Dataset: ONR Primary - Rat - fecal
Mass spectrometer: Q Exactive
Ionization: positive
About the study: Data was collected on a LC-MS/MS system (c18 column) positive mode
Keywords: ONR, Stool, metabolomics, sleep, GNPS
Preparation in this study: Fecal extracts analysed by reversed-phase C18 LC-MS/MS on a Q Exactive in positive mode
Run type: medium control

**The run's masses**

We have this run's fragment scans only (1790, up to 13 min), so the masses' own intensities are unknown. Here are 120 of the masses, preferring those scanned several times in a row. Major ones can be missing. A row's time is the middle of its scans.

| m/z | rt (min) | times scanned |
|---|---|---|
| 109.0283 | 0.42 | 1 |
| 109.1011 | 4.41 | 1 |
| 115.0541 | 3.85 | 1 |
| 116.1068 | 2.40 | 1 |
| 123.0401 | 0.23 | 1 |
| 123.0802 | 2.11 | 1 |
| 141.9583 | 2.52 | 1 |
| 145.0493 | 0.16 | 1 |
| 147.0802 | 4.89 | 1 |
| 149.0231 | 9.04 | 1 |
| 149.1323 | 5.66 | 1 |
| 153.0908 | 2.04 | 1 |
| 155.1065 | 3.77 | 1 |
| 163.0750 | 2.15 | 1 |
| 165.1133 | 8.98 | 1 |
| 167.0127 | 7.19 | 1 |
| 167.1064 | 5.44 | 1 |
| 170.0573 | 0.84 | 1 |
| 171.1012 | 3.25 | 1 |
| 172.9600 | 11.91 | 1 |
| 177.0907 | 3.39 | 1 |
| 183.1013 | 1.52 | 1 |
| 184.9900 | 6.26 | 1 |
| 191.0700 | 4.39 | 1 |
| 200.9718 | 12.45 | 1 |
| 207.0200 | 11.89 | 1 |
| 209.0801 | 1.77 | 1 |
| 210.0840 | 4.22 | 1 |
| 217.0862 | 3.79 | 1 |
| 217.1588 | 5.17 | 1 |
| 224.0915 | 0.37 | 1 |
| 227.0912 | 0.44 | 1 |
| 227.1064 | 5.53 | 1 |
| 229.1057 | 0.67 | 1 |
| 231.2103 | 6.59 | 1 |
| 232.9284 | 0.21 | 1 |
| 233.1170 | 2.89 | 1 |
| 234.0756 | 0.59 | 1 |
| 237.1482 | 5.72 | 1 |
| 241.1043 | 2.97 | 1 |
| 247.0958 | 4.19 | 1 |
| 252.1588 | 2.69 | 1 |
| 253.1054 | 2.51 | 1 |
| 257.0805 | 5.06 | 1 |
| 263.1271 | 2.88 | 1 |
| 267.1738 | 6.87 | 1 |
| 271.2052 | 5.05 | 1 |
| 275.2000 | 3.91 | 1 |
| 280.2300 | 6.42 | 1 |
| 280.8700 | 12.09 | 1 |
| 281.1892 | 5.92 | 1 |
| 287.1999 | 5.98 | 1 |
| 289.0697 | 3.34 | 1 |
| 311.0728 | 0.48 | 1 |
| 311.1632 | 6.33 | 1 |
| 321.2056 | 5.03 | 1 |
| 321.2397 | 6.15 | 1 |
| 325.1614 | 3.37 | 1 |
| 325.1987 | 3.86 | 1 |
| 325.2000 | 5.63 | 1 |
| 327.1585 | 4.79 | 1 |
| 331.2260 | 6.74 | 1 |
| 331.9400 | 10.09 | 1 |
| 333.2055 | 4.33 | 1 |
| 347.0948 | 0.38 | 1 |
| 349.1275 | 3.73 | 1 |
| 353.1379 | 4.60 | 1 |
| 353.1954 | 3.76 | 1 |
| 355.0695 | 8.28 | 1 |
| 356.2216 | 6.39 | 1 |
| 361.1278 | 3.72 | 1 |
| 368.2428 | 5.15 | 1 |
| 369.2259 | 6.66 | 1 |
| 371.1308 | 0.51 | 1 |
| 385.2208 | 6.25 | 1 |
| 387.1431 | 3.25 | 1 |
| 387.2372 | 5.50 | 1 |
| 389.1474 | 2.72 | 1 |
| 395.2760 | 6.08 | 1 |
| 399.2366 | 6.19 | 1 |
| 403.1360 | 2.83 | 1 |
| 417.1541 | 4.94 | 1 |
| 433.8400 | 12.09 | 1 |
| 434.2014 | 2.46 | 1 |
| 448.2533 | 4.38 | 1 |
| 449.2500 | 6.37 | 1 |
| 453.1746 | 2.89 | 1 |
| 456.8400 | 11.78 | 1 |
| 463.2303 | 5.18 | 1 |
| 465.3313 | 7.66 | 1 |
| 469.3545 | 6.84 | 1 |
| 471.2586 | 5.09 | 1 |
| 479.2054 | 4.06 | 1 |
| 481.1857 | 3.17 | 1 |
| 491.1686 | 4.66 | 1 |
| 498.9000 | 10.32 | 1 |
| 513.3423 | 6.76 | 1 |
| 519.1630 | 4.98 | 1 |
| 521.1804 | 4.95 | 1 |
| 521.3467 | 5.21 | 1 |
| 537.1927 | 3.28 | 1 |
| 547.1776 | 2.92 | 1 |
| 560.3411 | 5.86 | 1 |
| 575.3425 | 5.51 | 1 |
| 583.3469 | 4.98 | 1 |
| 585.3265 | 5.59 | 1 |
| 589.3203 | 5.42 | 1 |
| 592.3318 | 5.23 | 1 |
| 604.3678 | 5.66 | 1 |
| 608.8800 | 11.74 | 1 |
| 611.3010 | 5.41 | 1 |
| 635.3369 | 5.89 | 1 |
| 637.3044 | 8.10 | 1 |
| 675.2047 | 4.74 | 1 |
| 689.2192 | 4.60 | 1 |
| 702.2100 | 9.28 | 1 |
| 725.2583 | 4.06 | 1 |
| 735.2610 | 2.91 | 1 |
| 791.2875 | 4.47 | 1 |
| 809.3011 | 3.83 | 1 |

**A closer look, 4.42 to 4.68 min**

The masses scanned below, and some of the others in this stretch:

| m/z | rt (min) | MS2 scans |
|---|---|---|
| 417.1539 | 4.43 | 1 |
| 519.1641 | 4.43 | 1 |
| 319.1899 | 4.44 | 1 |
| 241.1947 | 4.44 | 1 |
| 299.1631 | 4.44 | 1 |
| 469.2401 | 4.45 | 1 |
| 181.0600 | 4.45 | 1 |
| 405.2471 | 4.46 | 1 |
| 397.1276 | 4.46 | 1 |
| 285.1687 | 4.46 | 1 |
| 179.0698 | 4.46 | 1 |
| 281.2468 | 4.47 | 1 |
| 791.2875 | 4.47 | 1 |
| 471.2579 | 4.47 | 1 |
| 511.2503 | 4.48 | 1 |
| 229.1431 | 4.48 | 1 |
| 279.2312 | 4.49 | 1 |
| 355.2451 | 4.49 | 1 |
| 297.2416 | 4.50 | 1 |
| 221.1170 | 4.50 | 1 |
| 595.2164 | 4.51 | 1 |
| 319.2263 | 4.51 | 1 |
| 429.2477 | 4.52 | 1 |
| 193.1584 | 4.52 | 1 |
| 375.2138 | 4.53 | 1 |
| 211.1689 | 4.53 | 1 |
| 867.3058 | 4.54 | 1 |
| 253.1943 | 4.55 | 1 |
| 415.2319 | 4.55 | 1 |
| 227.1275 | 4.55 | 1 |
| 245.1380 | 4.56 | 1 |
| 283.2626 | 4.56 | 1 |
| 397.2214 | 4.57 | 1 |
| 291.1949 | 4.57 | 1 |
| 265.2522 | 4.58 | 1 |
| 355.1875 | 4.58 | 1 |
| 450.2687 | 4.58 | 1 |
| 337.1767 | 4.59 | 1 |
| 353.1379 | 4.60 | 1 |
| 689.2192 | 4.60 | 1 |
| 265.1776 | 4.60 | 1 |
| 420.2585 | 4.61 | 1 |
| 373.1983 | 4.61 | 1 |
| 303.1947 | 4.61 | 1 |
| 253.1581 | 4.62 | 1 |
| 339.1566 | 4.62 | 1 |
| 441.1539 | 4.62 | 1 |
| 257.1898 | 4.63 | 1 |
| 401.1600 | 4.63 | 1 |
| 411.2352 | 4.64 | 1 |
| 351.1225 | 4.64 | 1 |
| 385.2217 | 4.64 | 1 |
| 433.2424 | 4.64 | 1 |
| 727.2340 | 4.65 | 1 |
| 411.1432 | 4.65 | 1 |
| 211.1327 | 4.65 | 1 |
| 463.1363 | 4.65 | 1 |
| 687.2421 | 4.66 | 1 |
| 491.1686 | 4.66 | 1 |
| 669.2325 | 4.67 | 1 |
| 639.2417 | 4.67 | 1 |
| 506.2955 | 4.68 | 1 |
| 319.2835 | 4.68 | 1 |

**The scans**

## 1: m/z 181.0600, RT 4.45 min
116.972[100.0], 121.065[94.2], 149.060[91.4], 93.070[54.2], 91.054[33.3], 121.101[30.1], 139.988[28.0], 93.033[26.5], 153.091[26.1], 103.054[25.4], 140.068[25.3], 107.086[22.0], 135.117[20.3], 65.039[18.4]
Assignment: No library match. Formula: undetermined. By mass alone: 103.054 C8H7+, 93.033 C6H5O+, 65.039 C5H5+.

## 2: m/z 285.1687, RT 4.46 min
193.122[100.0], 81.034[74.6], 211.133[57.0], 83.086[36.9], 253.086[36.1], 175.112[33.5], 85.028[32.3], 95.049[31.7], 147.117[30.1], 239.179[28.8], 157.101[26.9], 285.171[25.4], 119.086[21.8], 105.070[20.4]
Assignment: Likely formula C15H24O5 ([M+H]+, ion C15H25O5+). Likely class: Fatty Acyls.
Peak formulas, by exact mass:
- 81.034: C5H5O+
- 83.086: C6H11+
- 85.028: C4H5O2+
- 95.049: C6H7O+
- 105.070: C8H9+
- 119.086: C9H11+
- 147.117: C11H15+
- 157.101: C12H13+
- 175.112: C12H15O+
- 193.122: C12H17O2+ loss of C3H8O3
- 211.133: C12H19O3+ loss of C3H6O2
- 285.171: C15H25O5+ (precursor)
Chance of each structure for C15H24O5 [M+H]+:
- O=C(CCCCCCCc1ccco1)OCC(O)CO (in silico) 11%
- CCC=CCC1C(=O)CCC1CC(=O)OCC(O)CO 10%
- not listed 79%

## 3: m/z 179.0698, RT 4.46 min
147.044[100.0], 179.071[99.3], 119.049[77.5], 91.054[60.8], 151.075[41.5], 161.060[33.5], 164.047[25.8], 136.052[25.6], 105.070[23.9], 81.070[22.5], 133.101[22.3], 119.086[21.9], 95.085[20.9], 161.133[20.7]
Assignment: Ion formula C10H11O3+; adduct and structure open.
Peak formulas, by exact mass:
- 81.070: C6H9+ loss of C4H2O3
- 91.054: C7H7+ loss of C3H4O3
- 95.085: C7H11+ loss of C3O3
- 105.070: C8H9+ loss of C2H2O3
- 119.049: C8H7O+ loss of C2H4O2
- 136.052: C8H8O2+•
- 147.044: C9H7O2+ loss of CH4O
- 151.075: C9H11O2+ loss of CO
- 161.060: C10H9O2+ loss of H2O
- 164.047: C9H8O3+•
- 179.071: C10H11O3+ (precursor)

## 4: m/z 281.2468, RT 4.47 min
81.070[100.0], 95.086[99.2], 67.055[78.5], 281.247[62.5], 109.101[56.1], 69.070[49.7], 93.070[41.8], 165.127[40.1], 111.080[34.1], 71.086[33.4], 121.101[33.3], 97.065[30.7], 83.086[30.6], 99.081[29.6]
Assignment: Tentatively the lipid FA 18:1;O (C18H34O3, [M+H-H2O]+).
Peak formulas, by exact mass:
- 67.055: C5H7+
- 69.070: C5H9+
- 71.086: C5H11+
- 81.070: C6H9+
- 83.086: C6H11+
- 93.070: C7H9+
- 95.086: C7H11+
- 97.065: C6H9O+
- 99.081: C6H11O+
- 109.101: C8H13+
- 111.080: C7H11O+
- 121.101: C9H13+
- 165.127: C11H17O+
- 281.247: C18H33O2+ (precursor)

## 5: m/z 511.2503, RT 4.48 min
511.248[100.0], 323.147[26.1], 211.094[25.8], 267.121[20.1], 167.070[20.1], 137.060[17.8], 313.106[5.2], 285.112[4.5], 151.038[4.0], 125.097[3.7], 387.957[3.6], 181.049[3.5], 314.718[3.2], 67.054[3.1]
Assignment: Ion formula probably C24H40NaO10+.
Peak formulas, by exact mass:
- 67.054: C5H7+
- 125.097: C8H13O+
- 137.060: C8H9O2+
- 151.038: C8H7O3+
- 167.070: C9H11O3+
- 181.049: C9H9O4+
- 211.094: C9H16NaO4+
- 267.121: C12H20NaO5+
- 323.147: C15H24NaO6+
- 511.248: C24H40NaO10+ (precursor)

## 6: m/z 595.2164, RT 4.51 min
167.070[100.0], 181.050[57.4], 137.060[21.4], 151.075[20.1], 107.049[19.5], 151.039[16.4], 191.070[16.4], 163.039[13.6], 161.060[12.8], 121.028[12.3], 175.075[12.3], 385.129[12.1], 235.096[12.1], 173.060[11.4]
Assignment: Ion formula C32H35O11+; adduct and structure open.
Peak formulas, by exact mass:
- 107.049: C7H7O+
- 121.028: C7H5O2+
- 137.060: C8H9O2+
- 151.039: C8H7O3+
- 151.075: C9H11O2+
- 161.060: C10H9O2+
- 163.039: C9H7O3+
- 167.070: C9H11O3+
- 173.060: C11H9O2+
- 175.075: C11H11O2+
- 181.050: C9H9O4+
- 191.070: C11H11O3+
- 235.096: C13H15O4+
- 385.129: C21H21O7+

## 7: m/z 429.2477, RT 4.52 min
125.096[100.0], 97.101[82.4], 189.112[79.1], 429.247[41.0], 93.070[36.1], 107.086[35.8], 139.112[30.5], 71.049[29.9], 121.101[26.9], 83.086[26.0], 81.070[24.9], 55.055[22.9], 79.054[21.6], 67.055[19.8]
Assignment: Ion formula C22H37O8+; adduct and structure open.
Peak formulas, by exact mass:
- 55.055: C4H7+
- 67.055: C5H7+
- 71.049: C4H7O+
- 79.054: C6H7+
- 81.070: C6H9+
- 83.086: C6H11+
- 93.070: C7H9+
- 97.101: C7H13+
- 107.086: C8H11+
- 121.101: C9H13+
- 125.096: C8H13O+
- 139.112: C9H15O+
- 189.112: C9H17O4+
- 429.247: C22H37O8+ (precursor)

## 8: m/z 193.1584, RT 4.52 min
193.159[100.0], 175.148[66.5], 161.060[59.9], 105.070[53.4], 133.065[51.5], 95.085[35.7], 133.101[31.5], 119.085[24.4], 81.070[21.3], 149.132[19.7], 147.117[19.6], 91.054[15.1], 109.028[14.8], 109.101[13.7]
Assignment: Ion formula C13H21O+; adduct and structure open.
Peak formulas, by exact mass:
- 81.070: C6H9+
- 91.054: C7H7+
- 95.085: C7H11+ loss of C6H10O
- 105.070: C8H9+ loss of C5H12O
- 109.101: C8H13+ loss of C5H8O
- 119.085: C9H11+ loss of C4H10O
- 133.101: C10H13+ loss of C3H8O
- 147.117: C11H15+ loss of C2H6O
- 149.132: C11H17+ loss of C2H4O
- 175.148: C13H19+ loss of H2O
- 193.159: C13H21O+ (precursor)

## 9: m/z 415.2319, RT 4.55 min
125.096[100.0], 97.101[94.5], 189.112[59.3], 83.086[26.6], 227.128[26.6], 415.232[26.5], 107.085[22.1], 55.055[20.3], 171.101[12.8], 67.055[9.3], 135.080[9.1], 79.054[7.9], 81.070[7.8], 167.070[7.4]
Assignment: Ion formula C21H35O8+; adduct and structure open.
Peak formulas, by exact mass:
- 55.055: C4H7+
- 67.055: C5H7+
- 79.054: C6H7+
- 81.070: C6H9+
- 83.086: C6H11+
- 97.101: C7H13+
- 107.085: C8H11+
- 125.096: C8H13O+
- 135.080: C9H11O+
- 167.070: C9H11O3+
- 171.101: C9H15O3+
- 189.112: C9H17O4+
- 227.128: C12H19O4+
- 415.232: C21H35O8+ (precursor)

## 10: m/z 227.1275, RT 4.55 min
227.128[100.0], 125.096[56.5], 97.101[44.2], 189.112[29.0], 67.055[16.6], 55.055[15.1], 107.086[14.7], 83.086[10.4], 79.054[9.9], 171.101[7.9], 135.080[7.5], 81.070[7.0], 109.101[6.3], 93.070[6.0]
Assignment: Ion formula C12H19O4+; adduct and structure open. Possibly formed in the source.
Peak formulas, by exact mass:
- 55.055: C4H7+
- 67.055: C5H7+
- 79.054: C6H7+
- 81.070: C6H9+
- 83.086: C6H11+
- 93.070: C7H9+
- 97.101: C7H13+
- 107.086: C8H11+
- 109.101: C8H13+
- 125.096: C8H13O+
- 135.080: C9H11O+ loss of C3H8O3
- 171.101: C9H15O3+ loss of C3H4O
- 189.112: C9H17O4+ loss of C3H2
- 227.128: C12H19O4+ (precursor)

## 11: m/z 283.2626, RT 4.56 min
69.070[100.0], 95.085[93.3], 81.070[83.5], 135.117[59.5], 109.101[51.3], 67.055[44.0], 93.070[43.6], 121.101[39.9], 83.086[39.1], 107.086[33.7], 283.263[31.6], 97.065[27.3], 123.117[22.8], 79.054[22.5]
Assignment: Likely formula C18H34O2 ([M+H]+, ion C18H35O2+).
Peak formulas, by exact mass:
- 67.055: C5H7+
- 69.070: C5H9+
- 79.054: C6H7+
- 81.070: C6H9+
- 83.086: C6H11+
- 93.070: C7H9+
- 95.085: C7H11+
- 97.065: C6H9O+
- 107.086: C8H11+
- 109.101: C8H13+
- 121.101: C9H13+
- 123.117: C9H15+
- 135.117: C10H15+
- 283.263: C18H35O2+ (precursor)

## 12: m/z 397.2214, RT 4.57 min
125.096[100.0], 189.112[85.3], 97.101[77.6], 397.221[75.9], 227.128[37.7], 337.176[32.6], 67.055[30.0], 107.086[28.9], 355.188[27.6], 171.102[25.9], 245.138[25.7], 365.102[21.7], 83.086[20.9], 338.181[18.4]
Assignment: Ion formula C21H33O7+; adduct and structure open. This ion alone may not settle the call.
Peak formulas, by exact mass:
- 67.055: C5H7+
- 83.086: C6H11+
- 97.101: C7H13+
- 107.086: C8H11+
- 125.096: C8H13O+
- 171.102: C9H15O3+
- 189.112: C9H17O4+
- 227.128: C12H19O4+
- 245.138: C12H21O5+
- 397.221: C21H33O7+ (precursor)

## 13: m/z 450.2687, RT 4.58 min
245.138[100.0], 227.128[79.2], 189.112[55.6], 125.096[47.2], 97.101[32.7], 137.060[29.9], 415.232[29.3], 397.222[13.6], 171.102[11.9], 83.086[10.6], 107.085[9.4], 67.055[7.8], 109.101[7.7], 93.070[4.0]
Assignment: Ion formula probably C21H40NO9+.
Peak formulas, by exact mass:
- 67.055: C5H7+
- 83.086: C6H11+
- 97.101: C7H13+
- 107.085: C8H11+
- 109.101: C8H13+
- 125.096: C8H13O+
- 137.060: C8H9O2+
- 171.102: C9H15O3+
- 189.112: C9H17O4+
- 227.128: C12H19O4+
- 245.138: C12H21O5+
- 397.222: C21H33O7+ loss of 2 H2O + NH3
- 415.232: C21H35O8+ loss of H2O + NH3

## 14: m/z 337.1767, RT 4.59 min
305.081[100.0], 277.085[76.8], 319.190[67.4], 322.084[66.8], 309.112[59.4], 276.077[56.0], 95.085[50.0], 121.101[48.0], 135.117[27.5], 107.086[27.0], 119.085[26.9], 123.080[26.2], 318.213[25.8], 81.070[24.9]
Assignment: Ion formula probably C20H26NaO3+. A better scan would help confirm this.

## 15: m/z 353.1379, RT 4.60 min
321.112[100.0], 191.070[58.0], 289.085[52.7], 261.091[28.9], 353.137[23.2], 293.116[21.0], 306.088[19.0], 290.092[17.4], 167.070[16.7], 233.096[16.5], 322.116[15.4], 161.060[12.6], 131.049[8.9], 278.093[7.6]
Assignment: Ion formula C21H21O5+; adduct and structure open.
Peak formulas, by exact mass:
- 131.049: C9H7O+
- 161.060: C10H9O2+
- 167.070: C9H11O3+
- 191.070: C11H11O3+
- 233.096: C17H13O+
- 261.091: C18H13O2+ loss of C3H8O3
- 289.085: C19H13O3+
- 293.116: C19H17O3+ loss of C2H4O2
- 306.088: C19H14O4+•
- 321.112: C20H17O4+ loss of CH4O
- 353.137: C21H21O5+ (precursor)

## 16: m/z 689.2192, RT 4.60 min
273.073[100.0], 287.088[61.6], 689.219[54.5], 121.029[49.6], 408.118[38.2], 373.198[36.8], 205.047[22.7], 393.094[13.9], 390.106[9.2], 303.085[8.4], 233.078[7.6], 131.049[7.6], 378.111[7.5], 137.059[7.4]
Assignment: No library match. Formula: undetermined.

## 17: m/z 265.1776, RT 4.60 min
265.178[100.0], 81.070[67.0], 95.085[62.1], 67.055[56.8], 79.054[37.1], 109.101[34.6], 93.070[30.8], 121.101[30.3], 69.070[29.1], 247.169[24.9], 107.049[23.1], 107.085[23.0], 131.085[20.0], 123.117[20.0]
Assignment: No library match. Formula: undetermined. By mass alone: 123.117 C9H15+, 109.101 C8H13+, 95.085 C7H11+, 81.070 C6H9+, 69.070 C5H9+, 67.055 C5H7+.

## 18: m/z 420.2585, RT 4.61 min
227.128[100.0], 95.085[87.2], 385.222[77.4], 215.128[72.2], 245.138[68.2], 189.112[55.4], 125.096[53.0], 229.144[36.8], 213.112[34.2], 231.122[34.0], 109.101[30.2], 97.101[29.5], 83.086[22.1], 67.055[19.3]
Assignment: Ion formula probably C20H38NO8+.
Peak formulas, by exact mass:
- 67.055: C5H7+
- 83.086: C6H11+
- 95.085: C7H11+
- 97.101: C7H13+
- 109.101: C8H13+
- 125.096: C8H13O+
- 189.112: C9H17O4+
- 213.112: C11H17O4+
- 215.128: C11H19O4+
- 227.128: C12H19O4+
- 229.144: C12H21O4+
- 231.122: C11H19O5+
- 245.138: C12H21O5+
- 385.222: C20H33O7+ loss of H2O + NH3

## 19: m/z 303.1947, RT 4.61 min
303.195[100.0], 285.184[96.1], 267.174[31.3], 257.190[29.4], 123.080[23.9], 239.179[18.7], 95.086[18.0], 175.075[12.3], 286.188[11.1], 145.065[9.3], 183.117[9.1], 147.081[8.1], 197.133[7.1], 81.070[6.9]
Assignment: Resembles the [M+H]+ spectrum of parthenolide (C=C1C(=O)OC2C1CCC(C)=CCCC1(C)OC21, m/z 249.1485); the precursor differs by +C4H6. Likely C19H26O3, observed as [M+H]+. The formula is firmer than the structure.
Peak formulas, by exact mass:
- 81.070: C6H9+
- 95.086: C7H11+
- 123.080: C8H11O+
- 147.081: C10H11O+
- 175.075: C11H11O2+
- 183.117: C14H15+
- 197.133: C15H17+
- 239.179: C18H23+ loss of CH2O2 + H2O
- 257.190: C18H25O+ loss of CH2O2
- 267.174: C19H23O+ loss of 2 H2O
- 285.184: C19H25O2+ loss of H2O
- 303.195: C19H27O3+ (precursor)

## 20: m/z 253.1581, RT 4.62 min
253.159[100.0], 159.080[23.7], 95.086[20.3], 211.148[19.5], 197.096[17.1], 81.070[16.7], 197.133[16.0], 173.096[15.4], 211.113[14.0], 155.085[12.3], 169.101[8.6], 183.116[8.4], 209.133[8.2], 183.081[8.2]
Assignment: Ion formula C18H21O+; adduct and structure open.
Peak formulas, by exact mass:
- 81.070: C6H9+
- 95.086: C7H11+
- 155.085: C12H11+ loss of C6H10O
- 159.080: C11H11O+ loss of C7H10
- 169.101: C13H13+ loss of C5H8O
- 173.096: C12H13O+ loss of C6H8
- 183.081: C13H11O+ loss of C5H10
- 183.116: C14H15+ loss of C4H6O
- 197.096: C14H13O+ loss of C4H8
- 197.133: C15H17+ loss of C3H4O
- 209.133: C16H17+ loss of C2H4O
- 211.113: C15H15O+ loss of C3H6
- 211.148: C16H19+ loss of C2H2O
- 253.159: C18H21O+ (precursor)

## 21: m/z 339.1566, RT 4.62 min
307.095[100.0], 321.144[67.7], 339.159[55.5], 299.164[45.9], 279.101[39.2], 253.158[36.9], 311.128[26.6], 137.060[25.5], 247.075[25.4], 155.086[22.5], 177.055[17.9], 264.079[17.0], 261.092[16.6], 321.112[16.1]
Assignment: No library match. Formula: undetermined. By mass alone: 155.086 C12H11+, 137.060 C8H9O2+.

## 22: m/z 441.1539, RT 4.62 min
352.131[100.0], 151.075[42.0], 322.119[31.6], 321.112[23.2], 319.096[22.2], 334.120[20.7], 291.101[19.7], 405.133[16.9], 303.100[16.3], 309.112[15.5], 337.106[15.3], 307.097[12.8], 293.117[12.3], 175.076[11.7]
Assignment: Ion formula probably C24H25O8+.
Peak formulas, by exact mass:
- 151.075: C9H11O2+
- 175.076: C11H11O2+
- 291.101: C19H15O3+
- 293.117: C19H17O3+
- 307.097: C19H15O4+
- 309.112: C19H17O4+
- 319.096: C20H15O4+
- 321.112: C20H17O4+
- 322.119: C20H18O4+•
- 334.120: C21H18O4+•
- 337.106: C20H17O5+
- 352.131: C21H20O5+•
- 405.133: C24H21O6+ loss of 2 H2O

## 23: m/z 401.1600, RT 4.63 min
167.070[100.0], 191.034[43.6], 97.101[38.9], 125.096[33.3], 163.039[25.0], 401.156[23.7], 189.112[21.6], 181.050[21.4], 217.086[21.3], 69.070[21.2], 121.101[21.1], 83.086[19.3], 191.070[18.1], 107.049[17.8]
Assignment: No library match. Tentative formulas, best first: C22H25O7+ 0.70. Under C22H25O7+: fragment formulas: 217.086 C13H13O3+, 191.070 C11H11O3+, 191.034 C10H7O4+, 189.112 C9H17O4+, 181.050 C9H9O4+, 167.070 C9H11O3+, 163.039 C9H7O3+, 125.096 C8H13O+, 121.101 C9H13+, 107.049 C7H7O+, 97.101 C7H13+, 83.086 C6H11+, 69.070 C5H9+.

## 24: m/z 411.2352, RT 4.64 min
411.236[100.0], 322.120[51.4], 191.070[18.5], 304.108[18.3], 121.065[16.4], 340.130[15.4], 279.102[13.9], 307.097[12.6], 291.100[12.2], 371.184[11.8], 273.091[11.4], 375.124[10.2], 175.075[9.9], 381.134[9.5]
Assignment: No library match. Formula: undetermined. By mass alone: 121.065 C8H9O+.

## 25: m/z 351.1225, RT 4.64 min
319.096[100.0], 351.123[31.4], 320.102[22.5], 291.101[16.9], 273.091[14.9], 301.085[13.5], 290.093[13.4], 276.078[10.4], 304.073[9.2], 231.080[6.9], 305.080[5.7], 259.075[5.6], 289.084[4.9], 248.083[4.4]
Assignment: Ion formula C21H19O5+; adduct and structure open.
Peak formulas, by exact mass:
- 231.080: C17H11O+
- 259.075: C18H11O2+ loss of C3H8O3
- 273.091: C19H13O2+ loss of C2H6O3
- 276.078: C18H12O3+•
- 290.093: C19H14O3+•
- 291.101: C19H15O3+ loss of C2H4O2
- 301.085: C20H13O3+
- 305.080: C19H13O4+ loss of C2H6O
- 319.096: C20H15O4+ loss of CH4O
- 351.123: C21H19O5+ (precursor)

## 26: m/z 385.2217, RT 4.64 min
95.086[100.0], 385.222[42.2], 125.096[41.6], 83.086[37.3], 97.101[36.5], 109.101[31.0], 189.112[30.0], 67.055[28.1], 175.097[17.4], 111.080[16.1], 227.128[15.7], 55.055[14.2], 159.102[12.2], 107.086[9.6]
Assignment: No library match. Tentative formulas, best first: C20H33O7+ 0.89. Under C20H33O7+: assigned product ions: 227.128 C12H19O4+, 189.112 C9H17O4+, 175.097 C8H15O4+, 159.102 C8H15O3+, 125.096 C8H13O+, 111.080 C7H11O+, 109.101 C8H13+, 107.086 C8H11+, 97.101 C7H13+, 95.086 C7H11+, 83.086 C6H11+, 67.055 C5H7+, 55.055 C4H7+.

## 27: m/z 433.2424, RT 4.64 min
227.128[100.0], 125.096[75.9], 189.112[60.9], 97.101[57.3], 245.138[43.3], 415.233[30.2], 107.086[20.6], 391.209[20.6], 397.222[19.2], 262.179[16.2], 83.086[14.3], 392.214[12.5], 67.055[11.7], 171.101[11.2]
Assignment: Ion formula probably C21H37O9+.
Peak formulas, by exact mass:
- 67.055: C5H7+
- 83.086: C6H11+
- 97.101: C7H13+
- 107.086: C8H11+
- 125.096: C8H13O+
- 171.101: C9H15O3+
- 189.112: C9H17O4+
- 227.128: C12H19O4+
- 245.138: C12H21O5+
- 397.222: C21H33O7+ loss of 2 H2O
- 415.233: C21H35O8+ loss of H2O

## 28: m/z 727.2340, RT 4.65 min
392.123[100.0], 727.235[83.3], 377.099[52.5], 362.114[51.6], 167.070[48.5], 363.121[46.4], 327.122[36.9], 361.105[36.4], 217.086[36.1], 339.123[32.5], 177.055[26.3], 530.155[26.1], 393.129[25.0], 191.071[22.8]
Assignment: Likely formula C38H40O13 ([M+Na]+, ion C38H40NaO13+).
Peak formulas, by exact mass:
- 167.070: C9H11O3+
- 177.055: C10H9O3+
- 191.071: C11H11O3+
- 217.086: C13H13O3+
- 327.122: C19H19O5+
- 339.123: C20H19O5+
- 361.105: C20H18NaO5+
- 362.114: C22H18O5+•
- 363.121: C20H20NaO5+
- 377.099: C20H18NaO6+
- 392.123: C21H21NaO6+•
- 727.235: C38H40NaO13+ (precursor)

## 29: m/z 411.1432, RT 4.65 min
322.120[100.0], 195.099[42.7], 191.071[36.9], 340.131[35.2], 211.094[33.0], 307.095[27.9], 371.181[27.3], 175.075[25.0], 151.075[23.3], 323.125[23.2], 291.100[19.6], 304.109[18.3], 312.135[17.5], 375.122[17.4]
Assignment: Likely formula C23H22O7 ([M+H]+, ion C23H23O7+).
Peak formulas, by exact mass:
- 151.075: C9H11O2+
- 175.075: C11H11O2+
- 191.071: C11H11O3+
- 291.100: C19H15O3+
- 304.109: C20H16O3+•
- 307.095: C19H15O4+
- 312.135: C19H20O4+•
- 322.120: C20H18O4+•
- 340.131: C20H20O5+•
- 375.122: C23H19O5+ loss of 2 H2O

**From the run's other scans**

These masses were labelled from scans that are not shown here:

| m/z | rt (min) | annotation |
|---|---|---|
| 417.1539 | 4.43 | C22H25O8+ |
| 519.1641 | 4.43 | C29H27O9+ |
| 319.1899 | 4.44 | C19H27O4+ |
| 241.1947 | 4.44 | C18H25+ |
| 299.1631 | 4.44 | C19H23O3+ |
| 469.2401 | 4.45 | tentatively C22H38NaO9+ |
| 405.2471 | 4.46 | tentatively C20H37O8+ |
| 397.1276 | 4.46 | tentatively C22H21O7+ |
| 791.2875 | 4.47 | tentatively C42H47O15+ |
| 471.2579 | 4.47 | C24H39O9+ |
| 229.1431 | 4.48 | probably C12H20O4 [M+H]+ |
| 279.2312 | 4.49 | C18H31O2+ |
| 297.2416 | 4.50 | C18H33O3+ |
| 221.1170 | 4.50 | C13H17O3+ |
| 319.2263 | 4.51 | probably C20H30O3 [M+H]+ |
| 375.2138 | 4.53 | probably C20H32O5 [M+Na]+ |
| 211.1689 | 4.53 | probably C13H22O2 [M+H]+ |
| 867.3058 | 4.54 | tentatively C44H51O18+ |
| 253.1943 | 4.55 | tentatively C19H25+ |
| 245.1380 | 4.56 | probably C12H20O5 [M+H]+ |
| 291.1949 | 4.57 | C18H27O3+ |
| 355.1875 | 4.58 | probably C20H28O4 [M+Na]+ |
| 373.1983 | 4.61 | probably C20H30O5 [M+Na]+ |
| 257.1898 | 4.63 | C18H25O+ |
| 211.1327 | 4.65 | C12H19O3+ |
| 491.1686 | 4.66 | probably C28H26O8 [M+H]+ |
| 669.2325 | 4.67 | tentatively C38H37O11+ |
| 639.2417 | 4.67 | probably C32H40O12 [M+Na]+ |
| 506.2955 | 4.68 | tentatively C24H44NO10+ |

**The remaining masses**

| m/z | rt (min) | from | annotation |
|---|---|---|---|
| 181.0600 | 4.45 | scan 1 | unlabelled |
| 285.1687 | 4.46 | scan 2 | probably C15H24O5 [M+H]+ |
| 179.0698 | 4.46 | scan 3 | C10H11O3+ |
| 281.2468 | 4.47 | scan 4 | tentatively FA 18:1;O, C18H34O3 [M+H-H2O]+ |
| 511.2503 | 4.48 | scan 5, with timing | probably [2M+Na]+ of the molecule that gives 245.1380 (C12H20O5) |
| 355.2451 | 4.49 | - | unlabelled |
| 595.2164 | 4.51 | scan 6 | C32H35O11+ |
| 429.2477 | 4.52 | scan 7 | C22H37O8+ |
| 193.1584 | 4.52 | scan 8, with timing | probably [M+H-H2O]+ of the molecule that gives 211.1689 (C13H22O2) |
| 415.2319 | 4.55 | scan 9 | C21H35O8+ |
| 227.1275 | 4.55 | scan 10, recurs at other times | C12H19O4+ (perhaps background, or a peak's tail) |
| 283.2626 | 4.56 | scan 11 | probably C18H34O2 [M+H]+ |
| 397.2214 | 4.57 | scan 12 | probably C21H33O7+ |
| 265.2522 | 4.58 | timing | probably [M+H-H2O]+ of the molecule that gives 283.2626 (C18H34O2) |
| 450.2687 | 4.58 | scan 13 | tentatively C21H40NO9+ |
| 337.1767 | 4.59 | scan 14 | tentatively C20H26NaO3+ |
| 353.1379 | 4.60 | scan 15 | C21H21O5+ |
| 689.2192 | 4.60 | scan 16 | unlabelled |
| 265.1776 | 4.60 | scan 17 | unlabelled |
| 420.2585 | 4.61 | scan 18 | tentatively C20H38NO8+ |
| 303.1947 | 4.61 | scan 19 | probably C19H26O3 [M+H]+ |
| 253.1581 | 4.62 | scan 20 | C18H21O+ |
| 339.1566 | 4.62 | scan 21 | unlabelled |
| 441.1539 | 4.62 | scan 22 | tentatively C24H25O8+ |
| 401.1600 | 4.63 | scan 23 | unlabelled |
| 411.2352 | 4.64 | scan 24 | unlabelled |
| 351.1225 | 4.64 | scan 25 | C21H19O5+ |
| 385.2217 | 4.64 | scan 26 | unlabelled |
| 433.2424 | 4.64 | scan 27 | tentatively C21H37O9+ |
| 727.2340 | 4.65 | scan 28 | probably C38H40O13 [M+Na]+ |
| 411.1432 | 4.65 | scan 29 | probably C23H22O7 [M+H]+ |
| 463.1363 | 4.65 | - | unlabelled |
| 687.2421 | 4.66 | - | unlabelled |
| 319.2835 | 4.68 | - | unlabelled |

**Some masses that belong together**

- At 4.53 min, 2 masses probably come from one molecule, C13H22O2: 211.1689 [M+H]+ and 193.1584 [M+H-H2O]+.
- At 4.56 min, 2 masses probably come from one molecule, C12H20O5: 245.1380 [M+H]+ and 511.2503 [2M+Na]+.
- At 4.56 min, 2 masses probably come from one molecule, C18H34O2: 283.2626 [M+H]+ and 265.2522 [M+H-H2O]+.